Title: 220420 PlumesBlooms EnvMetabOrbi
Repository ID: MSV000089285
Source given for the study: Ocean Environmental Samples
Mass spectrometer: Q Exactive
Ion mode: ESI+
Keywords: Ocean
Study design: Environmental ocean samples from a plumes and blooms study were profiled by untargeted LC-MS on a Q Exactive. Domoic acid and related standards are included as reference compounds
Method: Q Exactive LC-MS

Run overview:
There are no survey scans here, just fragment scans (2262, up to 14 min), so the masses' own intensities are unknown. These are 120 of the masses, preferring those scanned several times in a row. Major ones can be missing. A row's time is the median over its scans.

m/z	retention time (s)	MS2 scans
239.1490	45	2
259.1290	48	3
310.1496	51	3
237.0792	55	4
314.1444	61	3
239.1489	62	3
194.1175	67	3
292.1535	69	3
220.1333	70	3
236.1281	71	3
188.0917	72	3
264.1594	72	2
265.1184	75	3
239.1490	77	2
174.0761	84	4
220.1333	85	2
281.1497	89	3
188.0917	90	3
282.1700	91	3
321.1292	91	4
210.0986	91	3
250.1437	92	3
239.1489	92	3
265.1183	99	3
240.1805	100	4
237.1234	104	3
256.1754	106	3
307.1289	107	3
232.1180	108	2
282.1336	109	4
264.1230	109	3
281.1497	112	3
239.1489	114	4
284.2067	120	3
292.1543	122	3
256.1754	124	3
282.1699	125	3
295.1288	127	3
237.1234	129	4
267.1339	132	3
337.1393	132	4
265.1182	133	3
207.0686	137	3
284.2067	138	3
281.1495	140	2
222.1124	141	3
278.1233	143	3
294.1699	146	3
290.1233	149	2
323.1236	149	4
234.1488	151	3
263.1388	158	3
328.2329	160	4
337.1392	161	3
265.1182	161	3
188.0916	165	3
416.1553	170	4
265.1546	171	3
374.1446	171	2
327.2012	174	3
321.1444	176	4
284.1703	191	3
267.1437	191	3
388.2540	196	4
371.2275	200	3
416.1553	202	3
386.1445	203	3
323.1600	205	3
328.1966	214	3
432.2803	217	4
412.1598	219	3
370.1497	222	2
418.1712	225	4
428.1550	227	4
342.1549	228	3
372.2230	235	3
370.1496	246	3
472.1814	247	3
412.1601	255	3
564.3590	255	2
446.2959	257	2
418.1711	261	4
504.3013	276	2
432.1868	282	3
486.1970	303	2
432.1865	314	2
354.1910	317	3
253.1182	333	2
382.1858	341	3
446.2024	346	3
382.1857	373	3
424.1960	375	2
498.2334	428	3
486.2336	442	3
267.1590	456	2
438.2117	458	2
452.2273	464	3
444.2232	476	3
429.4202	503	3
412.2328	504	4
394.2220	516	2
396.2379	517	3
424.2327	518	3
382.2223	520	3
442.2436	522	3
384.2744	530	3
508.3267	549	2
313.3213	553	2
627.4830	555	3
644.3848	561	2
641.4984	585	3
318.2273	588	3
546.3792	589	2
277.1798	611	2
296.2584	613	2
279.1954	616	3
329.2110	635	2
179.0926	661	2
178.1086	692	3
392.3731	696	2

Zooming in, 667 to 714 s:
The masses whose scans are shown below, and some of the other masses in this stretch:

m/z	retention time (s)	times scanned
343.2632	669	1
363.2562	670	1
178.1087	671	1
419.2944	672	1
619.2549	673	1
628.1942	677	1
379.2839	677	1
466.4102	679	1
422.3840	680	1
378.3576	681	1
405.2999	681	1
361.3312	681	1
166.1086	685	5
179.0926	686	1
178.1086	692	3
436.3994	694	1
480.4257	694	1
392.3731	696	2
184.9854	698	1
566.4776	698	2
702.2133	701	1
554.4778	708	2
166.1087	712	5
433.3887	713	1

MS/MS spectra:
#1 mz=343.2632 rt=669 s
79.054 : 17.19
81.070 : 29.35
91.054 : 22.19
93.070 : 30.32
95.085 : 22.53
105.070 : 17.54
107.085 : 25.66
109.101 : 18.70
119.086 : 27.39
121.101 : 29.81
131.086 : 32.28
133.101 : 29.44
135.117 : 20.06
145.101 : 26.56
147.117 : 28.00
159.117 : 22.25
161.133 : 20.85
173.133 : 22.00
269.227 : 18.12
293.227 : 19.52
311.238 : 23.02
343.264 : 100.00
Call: Composition C23H35O2+; not identified further. Class: Fatty Acyls.
Peak assignments:
m/z 79.054 C6H7+
m/z 81.070 C6H9+
m/z 91.054 C7H7+
m/z 93.070 C7H9+
m/z 95.085 C7H11+
m/z 105.070 C8H9+
m/z 107.085 C8H11+
m/z 109.101 C8H13+
m/z 119.086 C9H11+
m/z 121.101 C9H13+
m/z 131.086 C10H11+
m/z 133.101 C10H13+
m/z 135.117 C10H15+
m/z 145.101 C11H13+ (loss of C12H22O2)
m/z 147.117 C11H15+ (loss of C12H20O2)
m/z 159.117 C12H15+ (loss of C11H20O2)
m/z 161.133 C12H17+ (loss of C11H18O2)
m/z 173.133 C13H17+ (loss of C10H18O2)
m/z 269.227 C20H29+ (loss of C3H6O2)
m/z 293.227 C22H29+
m/z 311.238 C22H31O+ (loss of CH4O)
m/z 343.264 precursor

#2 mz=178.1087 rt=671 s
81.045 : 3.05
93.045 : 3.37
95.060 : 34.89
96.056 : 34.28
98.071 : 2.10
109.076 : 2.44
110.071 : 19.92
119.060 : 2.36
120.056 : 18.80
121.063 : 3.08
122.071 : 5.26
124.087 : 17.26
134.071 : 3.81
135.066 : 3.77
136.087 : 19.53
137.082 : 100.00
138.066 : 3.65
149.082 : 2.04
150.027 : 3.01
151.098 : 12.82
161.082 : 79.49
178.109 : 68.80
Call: Composition C8H12N5+; not identified further.
Peak assignments:
m/z 95.060 C5H7N2+ (loss of C3H5N3)
m/z 96.056 C4H6N3+ (loss of C4H6N2)
m/z 110.071 C5H8N3+ (loss of C3H4N2)
m/z 120.056 C6H6N3+ (loss of C2H6N2)
m/z 122.071 C6H8N3+ (loss of C2H4N2)
m/z 124.087 C6H10N3+ (loss of C2H2N2)
m/z 136.087 C7H10N3+ (loss of CH2N2)
m/z 137.082 C6H9N4+ (loss of C2H3N)
m/z 151.098 C7H11N4+ (loss of HCN)
m/z 161.082 C8H9N4+ (loss of NH3)
m/z 178.109 precursor

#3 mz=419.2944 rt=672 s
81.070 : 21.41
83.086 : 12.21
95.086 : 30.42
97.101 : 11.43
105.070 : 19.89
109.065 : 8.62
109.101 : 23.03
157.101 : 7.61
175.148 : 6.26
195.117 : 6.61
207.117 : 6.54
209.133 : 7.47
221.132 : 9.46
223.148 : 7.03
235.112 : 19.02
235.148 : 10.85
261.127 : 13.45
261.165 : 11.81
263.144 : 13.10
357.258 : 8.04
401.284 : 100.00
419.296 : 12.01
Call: Composition C29H39O2+; not identified further.
Peak assignments:
m/z 81.070 C6H9+
m/z 83.086 C6H11+
m/z 95.086 C7H11+
m/z 97.101 C7H13+
m/z 105.070 C8H9+
m/z 109.065 C7H9O+
m/z 109.101 C8H13+
m/z 157.101 C12H13+
m/z 175.148 C13H19+
m/z 195.117 C15H15+
m/z 207.117 C16H15+
m/z 209.133 C16H17+
m/z 221.132 C17H17+ (loss of C12H22O2)
m/z 223.148 C17H19+ (loss of C12H20O2)
m/z 235.112 C17H15O+ (loss of C12H24O)
m/z 235.148 C18H19+ (loss of C11H20O2)
m/z 261.127 C19H17O+ (loss of C10H22O)
m/z 261.165 C20H21+ (loss of C9H18O2)
m/z 263.144 C19H19O+ (loss of C10H20O)
m/z 357.258 C27H33+ (loss of C2H6O2)
m/z 401.284 C29H37O+ (loss of H2O)
m/z 419.296 precursor

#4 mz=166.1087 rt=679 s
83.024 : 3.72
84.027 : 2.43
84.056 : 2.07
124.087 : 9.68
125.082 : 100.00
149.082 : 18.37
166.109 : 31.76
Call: Composition C7H12N5+; not identified further.
Peak assignments:
m/z 124.087 C6H10N3+ (loss of CH2N2)
m/z 125.082 C5H9N4+ (loss of C2H3N)
m/z 149.082 C7H9N4+ (loss of NH3)
m/z 166.109 precursor

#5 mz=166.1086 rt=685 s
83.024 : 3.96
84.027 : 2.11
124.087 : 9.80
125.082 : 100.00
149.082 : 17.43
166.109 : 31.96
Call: Composition C7H12N5+; not identified further.
Peak assignments:
m/z 124.087 C6H10N3+ (loss of CH2N2)
m/z 125.082 C5H9N4+ (loss of C2H3N)
m/z 149.082 C7H9N4+ (loss of NH3)
m/z 166.109 precursor

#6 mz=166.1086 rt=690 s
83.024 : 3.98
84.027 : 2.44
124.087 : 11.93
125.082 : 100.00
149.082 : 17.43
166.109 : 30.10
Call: Composition C7H12N5+; not identified further.
Peak assignments:
m/z 124.087 C6H10N3+ (loss of CH2N2)
m/z 125.082 C5H9N4+ (loss of C2H3N)
m/z 149.082 C7H9N4+ (loss of NH3)
m/z 166.109 precursor

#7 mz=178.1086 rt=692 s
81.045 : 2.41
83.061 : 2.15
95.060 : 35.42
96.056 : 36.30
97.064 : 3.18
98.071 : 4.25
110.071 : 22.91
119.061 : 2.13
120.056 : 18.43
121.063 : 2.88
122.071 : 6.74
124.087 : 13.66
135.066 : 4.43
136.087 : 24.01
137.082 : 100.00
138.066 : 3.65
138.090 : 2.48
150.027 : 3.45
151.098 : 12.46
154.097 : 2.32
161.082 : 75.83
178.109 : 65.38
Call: Composition C8H12N5+; not identified further.
Peak assignments:
m/z 95.060 C5H7N2+ (loss of C3H5N3)
m/z 96.056 C4H6N3+ (loss of C4H6N2)
m/z 98.071 C4H8N3+ (loss of C4H4N2)
m/z 110.071 C5H8N3+ (loss of C3H4N2)
m/z 120.056 C6H6N3+ (loss of C2H6N2)
m/z 122.071 C6H8N3+ (loss of C2H4N2)
m/z 124.087 C6H10N3+ (loss of C2H2N2)
m/z 135.066 C6H7N4+ (loss of C2H5N)
m/z 136.087 C7H10N3+ (loss of CH2N2)
m/z 137.082 C6H9N4+ (loss of C2H3N)
m/z 151.098 C7H11N4+ (loss of HCN)
m/z 161.082 C8H9N4+ (loss of NH3)
m/z 178.109 precursor

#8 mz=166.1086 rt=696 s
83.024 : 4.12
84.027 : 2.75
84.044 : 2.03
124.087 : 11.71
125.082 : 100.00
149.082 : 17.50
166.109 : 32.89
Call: Composition C7H12N5+; not identified further.
Peak assignments:
m/z 124.087 C6H10N3+ (loss of CH2N2)
m/z 125.082 C5H9N4+ (loss of C2H3N)
m/z 149.082 C7H9N4+ (loss of NH3)
m/z 166.109 precursor

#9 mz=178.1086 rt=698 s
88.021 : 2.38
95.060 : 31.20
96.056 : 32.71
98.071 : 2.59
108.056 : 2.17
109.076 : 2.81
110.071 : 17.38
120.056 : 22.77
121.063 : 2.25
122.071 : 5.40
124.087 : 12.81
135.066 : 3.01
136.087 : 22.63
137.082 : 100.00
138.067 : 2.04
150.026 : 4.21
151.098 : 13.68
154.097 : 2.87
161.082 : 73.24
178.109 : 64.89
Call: Composition C8H12N5+; not identified further.
Peak assignments:
m/z 95.060 C5H7N2+ (loss of C3H5N3)
m/z 96.056 C4H6N3+ (loss of C4H6N2)
m/z 110.071 C5H8N3+ (loss of C3H4N2)
m/z 120.056 C6H6N3+ (loss of C2H6N2)
m/z 122.071 C6H8N3+ (loss of C2H4N2)
m/z 124.087 C6H10N3+ (loss of C2H2N2)
m/z 136.087 C7H10N3+ (loss of CH2N2)
m/z 137.082 C6H9N4+ (loss of C2H3N)
m/z 151.098 C7H11N4+ (loss of HCN)
m/z 161.082 C8H9N4+ (loss of NH3)
m/z 178.109 precursor

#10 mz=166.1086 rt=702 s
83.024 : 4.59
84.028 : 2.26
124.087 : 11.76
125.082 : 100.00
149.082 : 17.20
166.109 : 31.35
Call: Composition C7H12N5+; not identified further.
Peak assignments:
m/z 124.087 C6H10N3+ (loss of CH2N2)
m/z 125.082 C5H9N4+ (loss of C2H3N)
m/z 149.082 C7H9N4+ (loss of NH3)
m/z 166.109 precursor

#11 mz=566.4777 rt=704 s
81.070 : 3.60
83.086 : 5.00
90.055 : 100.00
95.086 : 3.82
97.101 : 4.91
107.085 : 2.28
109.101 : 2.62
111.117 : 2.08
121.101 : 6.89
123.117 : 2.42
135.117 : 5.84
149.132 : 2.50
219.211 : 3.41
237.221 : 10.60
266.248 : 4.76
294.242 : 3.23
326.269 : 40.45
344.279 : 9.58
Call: Composition C34H64NO5+; not identified further. Class: Carboxylic acids and derivatives.
Peak assignments:
m/z 83.086 C6H11+
m/z 90.055 C3H8NO2+
m/z 97.101 C7H13+
m/z 121.101 C9H13+
m/z 135.117 C10H15+
m/z 237.221 C16H29O+
m/z 266.248 C17H32NO+
m/z 326.269 C19H36NO3+
m/z 344.279 C19H38NO4+

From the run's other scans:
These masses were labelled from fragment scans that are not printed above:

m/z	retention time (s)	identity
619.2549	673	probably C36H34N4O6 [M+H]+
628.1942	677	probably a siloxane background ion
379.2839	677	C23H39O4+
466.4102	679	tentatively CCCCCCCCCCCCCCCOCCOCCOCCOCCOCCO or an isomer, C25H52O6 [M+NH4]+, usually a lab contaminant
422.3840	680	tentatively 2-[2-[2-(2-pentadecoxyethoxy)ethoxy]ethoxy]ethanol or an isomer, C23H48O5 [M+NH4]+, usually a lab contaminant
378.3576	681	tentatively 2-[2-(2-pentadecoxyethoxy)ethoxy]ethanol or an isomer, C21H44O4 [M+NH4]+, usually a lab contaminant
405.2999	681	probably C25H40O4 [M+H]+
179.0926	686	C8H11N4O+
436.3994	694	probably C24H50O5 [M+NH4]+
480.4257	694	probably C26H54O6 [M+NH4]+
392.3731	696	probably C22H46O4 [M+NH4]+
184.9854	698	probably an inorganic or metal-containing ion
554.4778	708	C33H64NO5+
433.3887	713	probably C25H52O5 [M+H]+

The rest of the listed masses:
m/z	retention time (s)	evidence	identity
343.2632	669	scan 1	C23H35O2+
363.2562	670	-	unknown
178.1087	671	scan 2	C8H12N5+
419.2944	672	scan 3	C29H39O2+
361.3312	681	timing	probably [M+H]+ of the molecule that gives 378.3576 (tentatively 2-[2-(2-pentadecoxyethoxy)ethoxy]ethanol or an isomer), usually a lab contaminant
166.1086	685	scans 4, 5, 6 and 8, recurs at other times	C7H12N5+ (perhaps background, or a peak's tail)
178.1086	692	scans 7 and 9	C8H12N5+
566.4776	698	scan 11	C34H64NO5+
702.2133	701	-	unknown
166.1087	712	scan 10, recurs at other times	C7H12N5+ (perhaps background, or a peak's tail)

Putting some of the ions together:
- At 681 s, 2 masses probably come from one molecule, tentatively 2-[2-(2-pentadecoxyethoxy)ethoxy]ethanol or an isomer (C21H44O4), usually a lab contaminant: 378.3576 [M+NH4]+ and 361.3312 [M+H]+.